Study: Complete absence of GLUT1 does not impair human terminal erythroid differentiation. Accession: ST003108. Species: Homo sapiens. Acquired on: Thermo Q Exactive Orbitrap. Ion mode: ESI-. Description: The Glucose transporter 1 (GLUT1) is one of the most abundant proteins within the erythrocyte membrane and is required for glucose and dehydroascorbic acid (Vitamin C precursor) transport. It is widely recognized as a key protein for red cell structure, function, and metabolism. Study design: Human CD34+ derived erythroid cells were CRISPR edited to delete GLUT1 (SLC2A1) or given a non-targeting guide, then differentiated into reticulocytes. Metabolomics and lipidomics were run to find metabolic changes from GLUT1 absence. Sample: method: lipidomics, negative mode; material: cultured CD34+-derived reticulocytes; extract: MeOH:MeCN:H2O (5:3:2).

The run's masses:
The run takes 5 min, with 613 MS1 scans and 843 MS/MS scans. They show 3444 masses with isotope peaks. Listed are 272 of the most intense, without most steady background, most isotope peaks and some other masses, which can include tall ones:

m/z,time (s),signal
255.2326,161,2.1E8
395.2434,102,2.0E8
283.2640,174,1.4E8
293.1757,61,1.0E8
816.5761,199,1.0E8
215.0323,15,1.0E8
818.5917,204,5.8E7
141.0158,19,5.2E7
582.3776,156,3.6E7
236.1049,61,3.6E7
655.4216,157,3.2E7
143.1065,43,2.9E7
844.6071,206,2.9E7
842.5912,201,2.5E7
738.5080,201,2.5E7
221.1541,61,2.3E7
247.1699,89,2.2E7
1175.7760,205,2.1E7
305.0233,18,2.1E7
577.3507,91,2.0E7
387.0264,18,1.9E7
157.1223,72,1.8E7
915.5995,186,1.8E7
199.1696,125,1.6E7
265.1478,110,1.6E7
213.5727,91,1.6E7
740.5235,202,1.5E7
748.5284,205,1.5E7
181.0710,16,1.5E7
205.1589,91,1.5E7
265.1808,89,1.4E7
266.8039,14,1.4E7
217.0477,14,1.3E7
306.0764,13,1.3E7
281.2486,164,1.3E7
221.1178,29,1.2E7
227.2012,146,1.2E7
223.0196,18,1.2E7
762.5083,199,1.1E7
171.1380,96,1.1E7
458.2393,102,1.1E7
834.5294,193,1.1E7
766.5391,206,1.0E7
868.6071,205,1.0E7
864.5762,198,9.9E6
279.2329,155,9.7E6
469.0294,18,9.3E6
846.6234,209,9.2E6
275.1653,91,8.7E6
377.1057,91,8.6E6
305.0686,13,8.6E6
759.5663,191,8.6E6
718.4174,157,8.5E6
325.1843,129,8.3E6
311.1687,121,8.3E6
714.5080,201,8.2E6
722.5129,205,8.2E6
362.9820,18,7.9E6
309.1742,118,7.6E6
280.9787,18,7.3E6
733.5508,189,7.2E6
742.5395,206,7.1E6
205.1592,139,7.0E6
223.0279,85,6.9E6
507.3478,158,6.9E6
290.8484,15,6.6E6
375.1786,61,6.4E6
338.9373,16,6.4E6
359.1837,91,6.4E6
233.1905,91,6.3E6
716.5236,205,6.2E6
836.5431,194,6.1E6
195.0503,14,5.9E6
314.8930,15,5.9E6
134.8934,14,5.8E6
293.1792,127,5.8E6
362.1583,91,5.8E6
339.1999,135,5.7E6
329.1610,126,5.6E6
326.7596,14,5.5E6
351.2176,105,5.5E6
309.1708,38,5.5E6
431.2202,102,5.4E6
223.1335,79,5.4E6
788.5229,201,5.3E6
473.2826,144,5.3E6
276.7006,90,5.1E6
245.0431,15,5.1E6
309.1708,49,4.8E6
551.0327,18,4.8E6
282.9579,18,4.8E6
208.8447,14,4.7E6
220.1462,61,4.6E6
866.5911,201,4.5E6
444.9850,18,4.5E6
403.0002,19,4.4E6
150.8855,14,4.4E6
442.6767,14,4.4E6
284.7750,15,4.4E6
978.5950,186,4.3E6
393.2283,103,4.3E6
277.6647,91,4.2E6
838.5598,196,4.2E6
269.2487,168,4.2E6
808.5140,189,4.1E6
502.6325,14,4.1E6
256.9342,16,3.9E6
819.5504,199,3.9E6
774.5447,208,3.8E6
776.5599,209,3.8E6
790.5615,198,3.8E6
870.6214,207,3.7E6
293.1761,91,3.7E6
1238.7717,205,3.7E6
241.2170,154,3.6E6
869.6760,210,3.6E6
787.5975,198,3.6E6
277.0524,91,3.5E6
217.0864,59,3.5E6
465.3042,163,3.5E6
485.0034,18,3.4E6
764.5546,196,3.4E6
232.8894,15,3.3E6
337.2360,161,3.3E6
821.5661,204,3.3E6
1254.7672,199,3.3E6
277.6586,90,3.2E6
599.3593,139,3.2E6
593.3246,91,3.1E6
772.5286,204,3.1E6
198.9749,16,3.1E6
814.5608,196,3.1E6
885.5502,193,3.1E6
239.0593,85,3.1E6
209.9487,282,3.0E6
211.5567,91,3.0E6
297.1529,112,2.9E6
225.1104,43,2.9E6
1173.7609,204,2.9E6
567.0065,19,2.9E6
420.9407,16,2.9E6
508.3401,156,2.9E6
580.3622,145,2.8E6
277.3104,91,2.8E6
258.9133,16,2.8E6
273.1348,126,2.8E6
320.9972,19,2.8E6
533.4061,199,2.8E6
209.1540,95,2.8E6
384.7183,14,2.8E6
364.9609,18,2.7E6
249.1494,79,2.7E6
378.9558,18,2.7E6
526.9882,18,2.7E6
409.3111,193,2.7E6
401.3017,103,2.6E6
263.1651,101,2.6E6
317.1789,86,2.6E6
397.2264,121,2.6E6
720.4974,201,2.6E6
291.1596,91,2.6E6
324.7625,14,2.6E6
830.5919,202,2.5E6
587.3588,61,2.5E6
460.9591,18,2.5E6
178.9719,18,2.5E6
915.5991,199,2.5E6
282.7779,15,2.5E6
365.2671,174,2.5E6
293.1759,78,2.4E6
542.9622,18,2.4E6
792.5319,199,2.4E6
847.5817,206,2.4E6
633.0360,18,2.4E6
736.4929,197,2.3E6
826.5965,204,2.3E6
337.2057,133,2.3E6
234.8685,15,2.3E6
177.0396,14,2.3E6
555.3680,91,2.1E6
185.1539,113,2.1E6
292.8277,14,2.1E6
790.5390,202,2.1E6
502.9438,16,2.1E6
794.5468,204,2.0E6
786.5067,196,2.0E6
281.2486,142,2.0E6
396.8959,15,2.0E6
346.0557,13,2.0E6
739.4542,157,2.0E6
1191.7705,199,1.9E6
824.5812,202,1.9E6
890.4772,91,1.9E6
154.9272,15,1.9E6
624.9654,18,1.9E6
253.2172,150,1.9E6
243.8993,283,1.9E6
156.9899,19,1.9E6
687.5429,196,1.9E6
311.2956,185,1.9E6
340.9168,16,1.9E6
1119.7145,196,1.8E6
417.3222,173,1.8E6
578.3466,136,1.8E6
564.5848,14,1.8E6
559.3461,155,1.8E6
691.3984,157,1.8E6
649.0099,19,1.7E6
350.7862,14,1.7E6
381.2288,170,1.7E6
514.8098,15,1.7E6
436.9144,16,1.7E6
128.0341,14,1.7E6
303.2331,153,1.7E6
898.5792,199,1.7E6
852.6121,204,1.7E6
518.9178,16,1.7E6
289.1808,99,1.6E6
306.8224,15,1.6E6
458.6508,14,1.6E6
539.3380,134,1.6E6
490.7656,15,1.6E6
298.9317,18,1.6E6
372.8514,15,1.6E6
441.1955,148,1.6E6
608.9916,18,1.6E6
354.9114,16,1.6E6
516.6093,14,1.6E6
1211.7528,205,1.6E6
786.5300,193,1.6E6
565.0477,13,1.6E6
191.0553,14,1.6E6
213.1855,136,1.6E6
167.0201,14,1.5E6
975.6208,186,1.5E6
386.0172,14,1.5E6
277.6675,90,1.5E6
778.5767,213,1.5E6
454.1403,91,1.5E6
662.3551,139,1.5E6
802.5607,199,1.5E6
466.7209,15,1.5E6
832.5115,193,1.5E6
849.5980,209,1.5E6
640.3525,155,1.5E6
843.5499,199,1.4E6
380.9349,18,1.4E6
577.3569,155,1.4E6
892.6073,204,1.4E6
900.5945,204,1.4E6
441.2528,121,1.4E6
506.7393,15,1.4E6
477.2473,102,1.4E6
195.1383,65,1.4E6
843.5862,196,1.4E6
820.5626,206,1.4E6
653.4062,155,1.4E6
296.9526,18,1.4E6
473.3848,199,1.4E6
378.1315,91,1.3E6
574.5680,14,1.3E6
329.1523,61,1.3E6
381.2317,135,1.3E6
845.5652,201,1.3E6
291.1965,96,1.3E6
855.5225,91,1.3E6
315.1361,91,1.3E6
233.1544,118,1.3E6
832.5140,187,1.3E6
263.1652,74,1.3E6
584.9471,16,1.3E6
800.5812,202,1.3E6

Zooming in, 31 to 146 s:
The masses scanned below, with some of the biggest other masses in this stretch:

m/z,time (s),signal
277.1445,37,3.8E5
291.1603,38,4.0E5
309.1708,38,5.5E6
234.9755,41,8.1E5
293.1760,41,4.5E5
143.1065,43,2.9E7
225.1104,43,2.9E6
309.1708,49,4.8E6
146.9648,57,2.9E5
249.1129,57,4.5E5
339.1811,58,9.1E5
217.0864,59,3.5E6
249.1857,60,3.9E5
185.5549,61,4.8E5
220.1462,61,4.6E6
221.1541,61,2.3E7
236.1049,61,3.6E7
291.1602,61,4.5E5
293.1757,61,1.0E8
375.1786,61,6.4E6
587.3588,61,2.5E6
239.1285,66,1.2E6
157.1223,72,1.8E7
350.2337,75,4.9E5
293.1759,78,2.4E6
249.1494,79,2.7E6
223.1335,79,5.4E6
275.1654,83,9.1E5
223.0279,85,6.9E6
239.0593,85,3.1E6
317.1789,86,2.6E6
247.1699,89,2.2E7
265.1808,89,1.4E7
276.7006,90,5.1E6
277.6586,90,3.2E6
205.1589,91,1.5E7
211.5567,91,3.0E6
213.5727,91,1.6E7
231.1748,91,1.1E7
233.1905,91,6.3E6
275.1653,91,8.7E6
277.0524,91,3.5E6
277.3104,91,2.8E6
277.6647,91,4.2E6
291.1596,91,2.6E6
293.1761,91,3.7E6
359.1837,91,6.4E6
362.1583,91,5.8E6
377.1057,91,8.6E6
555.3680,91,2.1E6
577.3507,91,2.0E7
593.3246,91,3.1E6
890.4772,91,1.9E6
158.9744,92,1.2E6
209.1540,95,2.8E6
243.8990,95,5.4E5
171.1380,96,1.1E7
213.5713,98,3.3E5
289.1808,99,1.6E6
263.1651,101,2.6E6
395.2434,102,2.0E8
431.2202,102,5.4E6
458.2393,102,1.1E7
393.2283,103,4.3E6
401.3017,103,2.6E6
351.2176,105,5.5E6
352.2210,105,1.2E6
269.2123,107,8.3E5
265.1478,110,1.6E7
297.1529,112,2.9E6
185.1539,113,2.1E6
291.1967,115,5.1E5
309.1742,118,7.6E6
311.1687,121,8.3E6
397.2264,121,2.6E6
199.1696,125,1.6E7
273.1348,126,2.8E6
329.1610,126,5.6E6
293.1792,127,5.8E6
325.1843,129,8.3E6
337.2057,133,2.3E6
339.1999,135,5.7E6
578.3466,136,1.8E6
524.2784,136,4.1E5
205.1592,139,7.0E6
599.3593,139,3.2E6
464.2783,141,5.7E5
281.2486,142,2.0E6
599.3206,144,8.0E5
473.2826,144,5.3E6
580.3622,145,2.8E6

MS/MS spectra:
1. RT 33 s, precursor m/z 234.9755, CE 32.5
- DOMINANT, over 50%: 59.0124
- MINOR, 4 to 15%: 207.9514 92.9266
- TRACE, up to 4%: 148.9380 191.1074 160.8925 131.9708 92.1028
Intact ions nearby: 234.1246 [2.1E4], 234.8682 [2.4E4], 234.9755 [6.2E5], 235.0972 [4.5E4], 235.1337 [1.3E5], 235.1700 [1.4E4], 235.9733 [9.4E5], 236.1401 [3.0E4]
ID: Likely inorganic or metal-containing ion. This scan alone may not settle the call.

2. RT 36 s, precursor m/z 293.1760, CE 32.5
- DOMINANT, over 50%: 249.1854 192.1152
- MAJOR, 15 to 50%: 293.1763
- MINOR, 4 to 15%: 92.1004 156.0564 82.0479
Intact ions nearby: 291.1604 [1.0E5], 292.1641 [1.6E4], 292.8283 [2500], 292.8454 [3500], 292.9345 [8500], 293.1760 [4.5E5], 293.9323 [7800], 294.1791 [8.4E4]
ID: Ion formula C17H25O4-; adduct and structure open.

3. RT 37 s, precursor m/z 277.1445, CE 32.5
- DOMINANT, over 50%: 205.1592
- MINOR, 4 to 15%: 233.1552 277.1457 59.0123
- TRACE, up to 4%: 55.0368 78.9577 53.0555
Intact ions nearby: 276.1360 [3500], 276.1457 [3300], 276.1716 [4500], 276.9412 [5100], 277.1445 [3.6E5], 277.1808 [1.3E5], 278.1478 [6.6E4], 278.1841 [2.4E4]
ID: Ion formula C16H21O4-; adduct and structure open. This scan alone may not settle the call.

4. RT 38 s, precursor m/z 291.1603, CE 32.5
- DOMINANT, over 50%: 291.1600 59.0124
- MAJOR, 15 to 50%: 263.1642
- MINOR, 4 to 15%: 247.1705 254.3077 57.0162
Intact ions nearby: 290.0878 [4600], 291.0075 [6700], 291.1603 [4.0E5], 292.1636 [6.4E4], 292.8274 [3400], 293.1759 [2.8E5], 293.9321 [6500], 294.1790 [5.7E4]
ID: Likely formula C17H24O4 ([M-H]-, ion C17H23O4-).

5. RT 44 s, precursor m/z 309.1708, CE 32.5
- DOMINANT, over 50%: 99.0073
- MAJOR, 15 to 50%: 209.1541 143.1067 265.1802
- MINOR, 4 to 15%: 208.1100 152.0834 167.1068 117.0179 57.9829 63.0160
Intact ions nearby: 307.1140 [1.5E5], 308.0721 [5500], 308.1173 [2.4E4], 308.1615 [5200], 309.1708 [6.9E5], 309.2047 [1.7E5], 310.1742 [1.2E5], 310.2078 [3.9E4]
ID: Ion formula C17H25O5-; adduct and structure open.

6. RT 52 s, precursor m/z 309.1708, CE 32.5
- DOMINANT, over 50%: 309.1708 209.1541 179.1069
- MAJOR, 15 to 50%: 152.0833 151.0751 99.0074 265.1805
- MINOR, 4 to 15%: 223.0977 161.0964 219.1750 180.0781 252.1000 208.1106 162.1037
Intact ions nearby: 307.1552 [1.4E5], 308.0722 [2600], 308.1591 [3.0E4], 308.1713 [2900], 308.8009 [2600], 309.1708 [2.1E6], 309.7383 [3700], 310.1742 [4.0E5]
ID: Ion formula C17H25O5-; adduct and structure open.

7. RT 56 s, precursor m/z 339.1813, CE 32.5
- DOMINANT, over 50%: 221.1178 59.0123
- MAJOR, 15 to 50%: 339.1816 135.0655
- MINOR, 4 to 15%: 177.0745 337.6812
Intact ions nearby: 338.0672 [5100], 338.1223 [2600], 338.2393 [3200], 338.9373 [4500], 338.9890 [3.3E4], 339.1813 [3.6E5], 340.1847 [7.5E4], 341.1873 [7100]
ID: Fragment formulas: 221.1178 C13H17O3-, 135.0655 C5H11O4-. Ion formula C18H27O6-; adduct and structure open.

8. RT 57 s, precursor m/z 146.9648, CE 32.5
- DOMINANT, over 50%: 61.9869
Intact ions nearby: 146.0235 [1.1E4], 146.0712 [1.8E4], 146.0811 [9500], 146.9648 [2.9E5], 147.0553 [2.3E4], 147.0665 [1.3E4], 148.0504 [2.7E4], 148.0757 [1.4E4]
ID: Likely inorganic or metal-containing ion.

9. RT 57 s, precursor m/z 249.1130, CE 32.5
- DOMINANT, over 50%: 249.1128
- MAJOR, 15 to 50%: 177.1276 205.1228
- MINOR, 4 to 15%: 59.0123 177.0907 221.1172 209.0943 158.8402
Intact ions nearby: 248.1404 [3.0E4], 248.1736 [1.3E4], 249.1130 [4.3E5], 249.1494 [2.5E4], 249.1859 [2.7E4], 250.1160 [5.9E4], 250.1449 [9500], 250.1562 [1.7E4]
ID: Likely formula C14H18O4 ([M-H]-, ion C14H17O4-).
Structure candidates for C14H18O4 [M-H]-, most likely first: CC1=C(C)C2(C)OC1(C)C1(C)C(=O)OC(=O)C21C (0.06); CC1(C)CC2(C)C(=O)OC3OC(=O)C4CCC1C342 (0.06); C=C1C(=O)OC2C1CCC1(C)COC(=O)C(C)C21 (0.04); CCC12CCC(=O)C(CCC(=O)O)=C1CCC2=O (0.03); other (0.81)

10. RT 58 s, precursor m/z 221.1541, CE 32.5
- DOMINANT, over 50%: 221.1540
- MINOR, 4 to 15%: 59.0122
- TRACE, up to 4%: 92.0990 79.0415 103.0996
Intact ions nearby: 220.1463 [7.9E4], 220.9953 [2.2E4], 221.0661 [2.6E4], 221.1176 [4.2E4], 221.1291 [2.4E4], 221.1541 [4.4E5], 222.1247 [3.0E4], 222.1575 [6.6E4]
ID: Ion formula C14H21O2-; adduct and structure open. May be an in-source fragment.

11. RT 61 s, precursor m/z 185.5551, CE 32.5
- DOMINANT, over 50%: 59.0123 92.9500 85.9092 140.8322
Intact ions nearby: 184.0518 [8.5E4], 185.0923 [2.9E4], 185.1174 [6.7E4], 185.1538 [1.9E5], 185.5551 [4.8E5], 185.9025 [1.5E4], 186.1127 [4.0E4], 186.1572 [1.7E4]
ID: Likely inorganic or metal-containing ion.

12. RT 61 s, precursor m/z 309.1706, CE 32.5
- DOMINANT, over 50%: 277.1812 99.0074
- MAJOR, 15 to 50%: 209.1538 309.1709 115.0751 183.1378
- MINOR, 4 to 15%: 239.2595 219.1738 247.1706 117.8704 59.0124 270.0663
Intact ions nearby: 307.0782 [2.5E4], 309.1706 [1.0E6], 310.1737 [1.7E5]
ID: Ion formula C17H25O5-; adduct and structure open. This scan alone may not settle the call.

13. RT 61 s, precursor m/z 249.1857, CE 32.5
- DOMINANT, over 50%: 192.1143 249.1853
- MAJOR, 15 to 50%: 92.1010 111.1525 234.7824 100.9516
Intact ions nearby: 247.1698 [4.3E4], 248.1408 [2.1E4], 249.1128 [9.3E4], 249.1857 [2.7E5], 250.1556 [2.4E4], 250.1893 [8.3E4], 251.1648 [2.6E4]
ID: Ion formula probably C16H25O2-.

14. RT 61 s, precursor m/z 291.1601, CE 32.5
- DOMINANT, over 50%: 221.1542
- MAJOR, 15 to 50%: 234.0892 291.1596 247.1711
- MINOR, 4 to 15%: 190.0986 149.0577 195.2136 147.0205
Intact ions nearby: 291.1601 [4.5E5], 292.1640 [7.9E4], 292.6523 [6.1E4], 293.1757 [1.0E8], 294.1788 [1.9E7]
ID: Likely formula C17H24O4 ([M-H]-, ion C17H23O4-).

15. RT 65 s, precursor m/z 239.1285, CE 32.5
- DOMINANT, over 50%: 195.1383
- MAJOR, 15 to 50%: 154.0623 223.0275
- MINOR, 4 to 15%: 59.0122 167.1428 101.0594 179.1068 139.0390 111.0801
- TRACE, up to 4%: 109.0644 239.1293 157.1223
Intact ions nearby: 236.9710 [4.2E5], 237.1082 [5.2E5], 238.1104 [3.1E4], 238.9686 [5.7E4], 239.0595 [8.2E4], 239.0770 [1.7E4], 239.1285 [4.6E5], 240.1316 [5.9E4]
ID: Likely formula C13H20O4 ([M-H]-, ion C13H19O4-).
Structure candidates for C13H20O4 [M-H]-, most likely first: CC(C)CC(=O)C1=C(O)C(CC(C)C)OC1=O (0.07); CC(C)(C)C(=O)C1(O)OC(=O)C=C1C(C)(C)C (in silico) (0.07); other (0.86)

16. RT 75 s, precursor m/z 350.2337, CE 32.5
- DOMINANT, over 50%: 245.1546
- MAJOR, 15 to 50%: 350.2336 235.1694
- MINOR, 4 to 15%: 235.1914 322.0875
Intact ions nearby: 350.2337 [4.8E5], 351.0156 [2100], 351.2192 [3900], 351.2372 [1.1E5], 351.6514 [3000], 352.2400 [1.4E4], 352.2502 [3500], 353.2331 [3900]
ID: Ion formula C20H32NO4-; adduct and structure open.

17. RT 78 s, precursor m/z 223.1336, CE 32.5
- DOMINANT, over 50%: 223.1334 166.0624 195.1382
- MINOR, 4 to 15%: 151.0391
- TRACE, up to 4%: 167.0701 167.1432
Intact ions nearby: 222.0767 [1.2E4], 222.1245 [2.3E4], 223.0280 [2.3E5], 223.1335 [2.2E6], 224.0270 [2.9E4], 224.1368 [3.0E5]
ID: Likely formula C13H20O3 ([M-H]-, ion C13H19O3-).

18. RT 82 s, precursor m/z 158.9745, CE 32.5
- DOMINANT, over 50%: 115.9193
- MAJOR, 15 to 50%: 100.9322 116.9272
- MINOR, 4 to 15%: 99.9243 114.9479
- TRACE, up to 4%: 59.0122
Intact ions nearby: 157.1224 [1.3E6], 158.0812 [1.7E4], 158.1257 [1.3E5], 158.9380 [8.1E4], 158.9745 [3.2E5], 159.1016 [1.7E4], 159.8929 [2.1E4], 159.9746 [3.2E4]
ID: Likely inorganic or metal-containing ion.

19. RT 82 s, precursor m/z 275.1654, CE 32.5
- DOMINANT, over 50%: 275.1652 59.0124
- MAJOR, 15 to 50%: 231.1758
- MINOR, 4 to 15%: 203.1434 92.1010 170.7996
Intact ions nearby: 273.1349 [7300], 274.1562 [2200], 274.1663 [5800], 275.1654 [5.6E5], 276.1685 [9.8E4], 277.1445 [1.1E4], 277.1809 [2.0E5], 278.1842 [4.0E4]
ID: Likely formula C17H24O3 ([M-H]-, ion C17H23O3-).

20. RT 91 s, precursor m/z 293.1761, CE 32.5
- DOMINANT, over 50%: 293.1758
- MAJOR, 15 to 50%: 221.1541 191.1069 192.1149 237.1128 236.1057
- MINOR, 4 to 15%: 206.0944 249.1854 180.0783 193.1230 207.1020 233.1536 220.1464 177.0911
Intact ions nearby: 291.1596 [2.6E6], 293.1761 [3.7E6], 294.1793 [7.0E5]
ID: Ion formula C17H25O4-; adduct and structure open.

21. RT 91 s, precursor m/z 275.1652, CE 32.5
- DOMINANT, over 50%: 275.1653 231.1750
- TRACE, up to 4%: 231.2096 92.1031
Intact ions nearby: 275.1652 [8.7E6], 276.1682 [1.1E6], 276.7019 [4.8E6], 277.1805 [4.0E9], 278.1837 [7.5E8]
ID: Likely formula C17H24O3 ([M-H]-, ion C17H23O3-).
Structure candidates for C17H24O3 [M-H]-, most likely first: 3,5-Di-tert-butyl-4-hydroxycinnamic acid, (E)-, CC(C)(C)c1cc(C=CC(=O)O)cc(C(C)(C)C)c1O (0.33); other (0.67)

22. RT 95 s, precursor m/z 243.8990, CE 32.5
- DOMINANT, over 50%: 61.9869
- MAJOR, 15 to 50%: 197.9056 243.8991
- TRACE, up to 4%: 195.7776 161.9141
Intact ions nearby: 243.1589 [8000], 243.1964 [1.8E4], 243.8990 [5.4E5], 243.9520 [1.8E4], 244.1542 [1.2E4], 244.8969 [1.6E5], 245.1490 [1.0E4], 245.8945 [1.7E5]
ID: Likely inorganic or metal-containing ion.

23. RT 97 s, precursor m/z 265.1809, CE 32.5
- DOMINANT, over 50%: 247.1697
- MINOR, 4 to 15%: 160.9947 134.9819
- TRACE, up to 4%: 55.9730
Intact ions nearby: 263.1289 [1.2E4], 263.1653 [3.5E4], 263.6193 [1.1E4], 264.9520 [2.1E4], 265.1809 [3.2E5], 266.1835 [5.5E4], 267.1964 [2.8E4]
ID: Likely formula C16H26O3 ([M-H]-, ion C16H25O3-).

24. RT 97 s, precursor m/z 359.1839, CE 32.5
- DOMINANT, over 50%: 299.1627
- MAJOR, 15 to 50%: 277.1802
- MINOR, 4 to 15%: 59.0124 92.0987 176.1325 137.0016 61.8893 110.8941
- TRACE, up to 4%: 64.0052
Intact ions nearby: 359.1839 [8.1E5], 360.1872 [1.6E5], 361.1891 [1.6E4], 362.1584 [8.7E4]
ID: Ion formula probably C19H28NaO5-. This ion alone may not settle the call.

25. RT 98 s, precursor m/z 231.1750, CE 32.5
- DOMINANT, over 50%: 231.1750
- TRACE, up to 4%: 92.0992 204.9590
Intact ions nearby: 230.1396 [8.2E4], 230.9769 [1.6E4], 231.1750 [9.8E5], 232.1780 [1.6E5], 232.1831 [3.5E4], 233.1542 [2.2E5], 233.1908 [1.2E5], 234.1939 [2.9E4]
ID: Comes out with scan 21, whose fragments include this mass, so it may be a piece formed before the scan. Going by this scan only: Ion formula C16H23O-; adduct and structure open. May be an in-source fragment.

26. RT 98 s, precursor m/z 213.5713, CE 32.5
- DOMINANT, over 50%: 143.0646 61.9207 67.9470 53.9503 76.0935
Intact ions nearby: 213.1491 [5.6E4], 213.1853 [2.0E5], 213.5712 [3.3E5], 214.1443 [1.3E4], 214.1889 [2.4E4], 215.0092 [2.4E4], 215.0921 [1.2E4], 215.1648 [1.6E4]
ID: Likely inorganic or metal-containing ion. The spectrum may be mixed.

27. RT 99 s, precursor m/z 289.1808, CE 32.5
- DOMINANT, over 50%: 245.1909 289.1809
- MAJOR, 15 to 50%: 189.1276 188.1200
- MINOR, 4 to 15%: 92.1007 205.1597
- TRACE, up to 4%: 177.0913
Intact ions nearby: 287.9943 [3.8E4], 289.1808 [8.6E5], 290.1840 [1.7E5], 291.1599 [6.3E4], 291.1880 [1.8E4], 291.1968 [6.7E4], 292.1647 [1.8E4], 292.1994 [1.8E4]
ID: Likely formula C18H26O3 ([M-H]-, ion C18H25O3-).
Structure candidates for C18H26O3 [M-H]-, most likely first: CC(C)(C)CC1=CC(=CC(=O)O)C=C(CC(C)(C)C)C1=O (0.05); 4-(3,5-ditert-butyl-4-hydroxyphenyl)but-3-enoic acid, CC(C)(C)c1cc(C=CCC(=O)O)cc(C(C)(C)C)c1O (0.04); CCC(C(=O)O)=C1C=C(C(C)(C)C)C(=O)C(C(C)(C)C)=C1 (0.03); other (0.88)

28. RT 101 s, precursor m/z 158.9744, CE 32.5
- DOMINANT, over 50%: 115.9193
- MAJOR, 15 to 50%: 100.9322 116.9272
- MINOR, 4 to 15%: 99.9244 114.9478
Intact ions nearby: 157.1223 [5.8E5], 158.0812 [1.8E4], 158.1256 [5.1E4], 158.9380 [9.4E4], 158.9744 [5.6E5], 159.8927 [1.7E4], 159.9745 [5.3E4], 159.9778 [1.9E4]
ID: Likely inorganic or metal-containing ion.

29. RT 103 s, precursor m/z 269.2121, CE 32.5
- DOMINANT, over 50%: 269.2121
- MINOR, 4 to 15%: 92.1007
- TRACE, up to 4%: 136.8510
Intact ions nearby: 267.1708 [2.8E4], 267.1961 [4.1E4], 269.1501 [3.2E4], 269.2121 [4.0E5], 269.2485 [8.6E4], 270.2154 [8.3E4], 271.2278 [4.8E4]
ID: Ion formula probably C16H29O3-. This scan alone may not settle the call.

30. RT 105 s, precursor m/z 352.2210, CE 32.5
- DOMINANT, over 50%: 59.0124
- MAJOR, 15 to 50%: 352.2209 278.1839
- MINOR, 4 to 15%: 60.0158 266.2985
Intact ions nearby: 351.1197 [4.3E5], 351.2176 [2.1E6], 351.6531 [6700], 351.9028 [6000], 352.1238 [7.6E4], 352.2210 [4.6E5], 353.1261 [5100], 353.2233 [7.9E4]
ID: Ion formula C20H31O5-; adduct and structure open. The selected precursor is its M+1 isotope peak.

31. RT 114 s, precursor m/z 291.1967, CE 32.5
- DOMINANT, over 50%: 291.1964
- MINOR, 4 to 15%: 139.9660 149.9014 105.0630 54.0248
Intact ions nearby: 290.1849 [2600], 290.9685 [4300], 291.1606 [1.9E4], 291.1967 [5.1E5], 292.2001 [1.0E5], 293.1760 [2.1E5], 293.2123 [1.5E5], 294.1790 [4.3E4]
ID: Ion formula C18H27O3-; adduct and structure open. This scan alone may not settle the call.

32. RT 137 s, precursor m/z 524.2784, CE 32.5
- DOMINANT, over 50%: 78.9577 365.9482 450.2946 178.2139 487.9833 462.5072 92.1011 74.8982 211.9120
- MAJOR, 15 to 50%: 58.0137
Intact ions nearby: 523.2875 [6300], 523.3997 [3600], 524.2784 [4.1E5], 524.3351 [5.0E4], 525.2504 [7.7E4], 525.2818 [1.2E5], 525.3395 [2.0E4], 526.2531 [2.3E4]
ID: Ion formula probably C27H43NO7P-. This scan alone may not settle the call. Some main peaks are unassigned, so the spectrum may be mixed.

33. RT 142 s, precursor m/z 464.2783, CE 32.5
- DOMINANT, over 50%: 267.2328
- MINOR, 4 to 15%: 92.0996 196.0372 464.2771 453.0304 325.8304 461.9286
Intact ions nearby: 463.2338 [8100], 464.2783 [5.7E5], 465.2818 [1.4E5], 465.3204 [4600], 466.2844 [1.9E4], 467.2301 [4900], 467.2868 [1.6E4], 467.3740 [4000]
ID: Assigned ions: 267.2328 C17H31O2-, 196.0372 C5H11NO5P-. Fragments are those of a lysophosphatidylethanolamine. Mass fits LPE 17:1, C22H44NO7P, as [M-H]-. The chain is known only by its carbons and double bonds.

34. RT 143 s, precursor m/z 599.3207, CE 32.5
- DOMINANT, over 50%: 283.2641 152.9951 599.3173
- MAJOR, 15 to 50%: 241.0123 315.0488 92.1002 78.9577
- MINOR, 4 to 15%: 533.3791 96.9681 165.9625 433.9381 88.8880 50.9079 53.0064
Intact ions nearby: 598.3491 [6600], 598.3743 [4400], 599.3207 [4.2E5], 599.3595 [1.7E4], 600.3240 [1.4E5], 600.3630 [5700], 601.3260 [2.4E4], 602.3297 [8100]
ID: Peaks explained: 283.2641 C18H35O2-, 152.9951 C3H6O5P-. lysophosphatidylinositol; LPI 18:0; C27H53O12P; [M-H]-.

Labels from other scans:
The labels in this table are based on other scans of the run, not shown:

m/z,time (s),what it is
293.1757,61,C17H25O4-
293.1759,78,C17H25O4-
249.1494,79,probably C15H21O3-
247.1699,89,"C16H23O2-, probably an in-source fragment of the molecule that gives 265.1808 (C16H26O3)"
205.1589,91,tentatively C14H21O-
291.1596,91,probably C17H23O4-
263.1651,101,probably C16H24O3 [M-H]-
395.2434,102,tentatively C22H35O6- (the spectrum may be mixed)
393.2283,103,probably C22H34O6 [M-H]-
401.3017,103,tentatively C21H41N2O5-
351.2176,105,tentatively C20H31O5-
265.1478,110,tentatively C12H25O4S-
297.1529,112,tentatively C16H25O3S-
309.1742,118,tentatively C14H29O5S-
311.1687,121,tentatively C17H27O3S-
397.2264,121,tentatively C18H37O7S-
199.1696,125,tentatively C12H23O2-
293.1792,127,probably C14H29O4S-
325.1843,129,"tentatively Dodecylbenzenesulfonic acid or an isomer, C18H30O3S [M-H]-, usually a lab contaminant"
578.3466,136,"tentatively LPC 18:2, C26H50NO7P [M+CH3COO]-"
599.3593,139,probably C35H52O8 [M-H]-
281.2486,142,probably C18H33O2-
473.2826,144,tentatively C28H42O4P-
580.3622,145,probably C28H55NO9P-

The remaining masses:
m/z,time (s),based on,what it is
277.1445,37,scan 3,probably C16H21O4-
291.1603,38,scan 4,probably C17H24O4 [M-H]-
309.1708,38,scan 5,C17H25O5-
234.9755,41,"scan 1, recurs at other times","probably an inorganic or metal-containing ion (perhaps background, or a peak's tail)"
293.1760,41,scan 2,C17H25O4-
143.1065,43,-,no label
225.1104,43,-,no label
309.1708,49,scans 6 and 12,C17H25O5-
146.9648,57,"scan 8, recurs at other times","probably an inorganic or metal-containing ion (perhaps background, or a peak's tail)"
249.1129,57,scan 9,probably C14H18O4 [M-H]-
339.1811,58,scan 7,C18H27O6-
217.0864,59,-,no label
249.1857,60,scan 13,tentatively C16H25O2-
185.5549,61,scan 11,probably an inorganic or metal-containing ion
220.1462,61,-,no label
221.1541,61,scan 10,probably C14H21O2-
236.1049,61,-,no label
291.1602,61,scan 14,probably C17H24O4 [M-H]-
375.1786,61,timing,probably [M-H+CH3COONa]- of the molecule that gives 293.1757 (C17H26O4)
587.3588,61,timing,probably [2M-H]- of the molecule that gives 293.1757 (C17H26O4)
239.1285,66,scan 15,probably C13H20O4 [M-H]-
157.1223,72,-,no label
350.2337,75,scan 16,C20H32NO4-
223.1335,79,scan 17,probably C13H20O3 [M-H]-
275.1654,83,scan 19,probably C17H24O3 [M-H]-
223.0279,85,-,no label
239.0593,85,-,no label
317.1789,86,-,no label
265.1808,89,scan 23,probably C16H26O3 [M-H]-
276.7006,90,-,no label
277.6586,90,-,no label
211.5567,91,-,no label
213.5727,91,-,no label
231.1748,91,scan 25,probably C16H23O-
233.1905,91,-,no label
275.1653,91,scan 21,probably C17H24O3 [M-H]-
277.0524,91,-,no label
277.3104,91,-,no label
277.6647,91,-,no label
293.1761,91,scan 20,C17H25O4-
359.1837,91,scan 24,tentatively C19H28NaO5-
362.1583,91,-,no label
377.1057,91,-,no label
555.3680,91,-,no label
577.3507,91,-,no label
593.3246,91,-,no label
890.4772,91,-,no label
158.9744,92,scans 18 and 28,probably an inorganic or metal-containing ion
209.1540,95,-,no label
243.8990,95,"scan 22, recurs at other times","probably an inorganic or metal-containing ion (perhaps background, or a peak's tail)"
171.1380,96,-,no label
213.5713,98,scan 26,probably an inorganic or metal-containing ion
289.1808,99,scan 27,probably C18H26O3 [M-H]-
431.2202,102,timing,probably [M+Cl]- of the molecule that gives 395.2434 (tentatively C22H36O6)
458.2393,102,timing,probably [M+NO3]- of the molecule that gives 395.2434 (tentatively C22H36O6)
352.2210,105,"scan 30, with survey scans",probably an isotope peak of 351.2176
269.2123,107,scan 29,tentatively C16H29O3-
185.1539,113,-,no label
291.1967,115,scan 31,probably C18H27O3-
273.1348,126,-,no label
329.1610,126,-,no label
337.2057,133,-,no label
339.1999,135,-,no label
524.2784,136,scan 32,tentatively C27H43NO7P- (the spectrum may be mixed)
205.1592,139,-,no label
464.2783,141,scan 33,"LPE 17:1, C22H44NO7P [M-H]-"
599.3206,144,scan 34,"LPI 18:0, C27H53O12P [M-H]-"

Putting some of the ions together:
- At 61 s, 3 masses probably come from one molecule, C17H26O4: 293.1757 [M-H]-, 375.1786 [M-H+CH3COONa]- and 587.3588 [2M-H]-.
- At 89 s, 2 masses probably come from one molecule, C16H26O3: 265.1808 [M-H]- and 247.1699 fragment.
- At 102 s, 3 masses probably come from one molecule, C22H36O6: 395.2434 [M-H]-, 431.2202 [M+Cl]- and 458.2393 [M+NO3]-.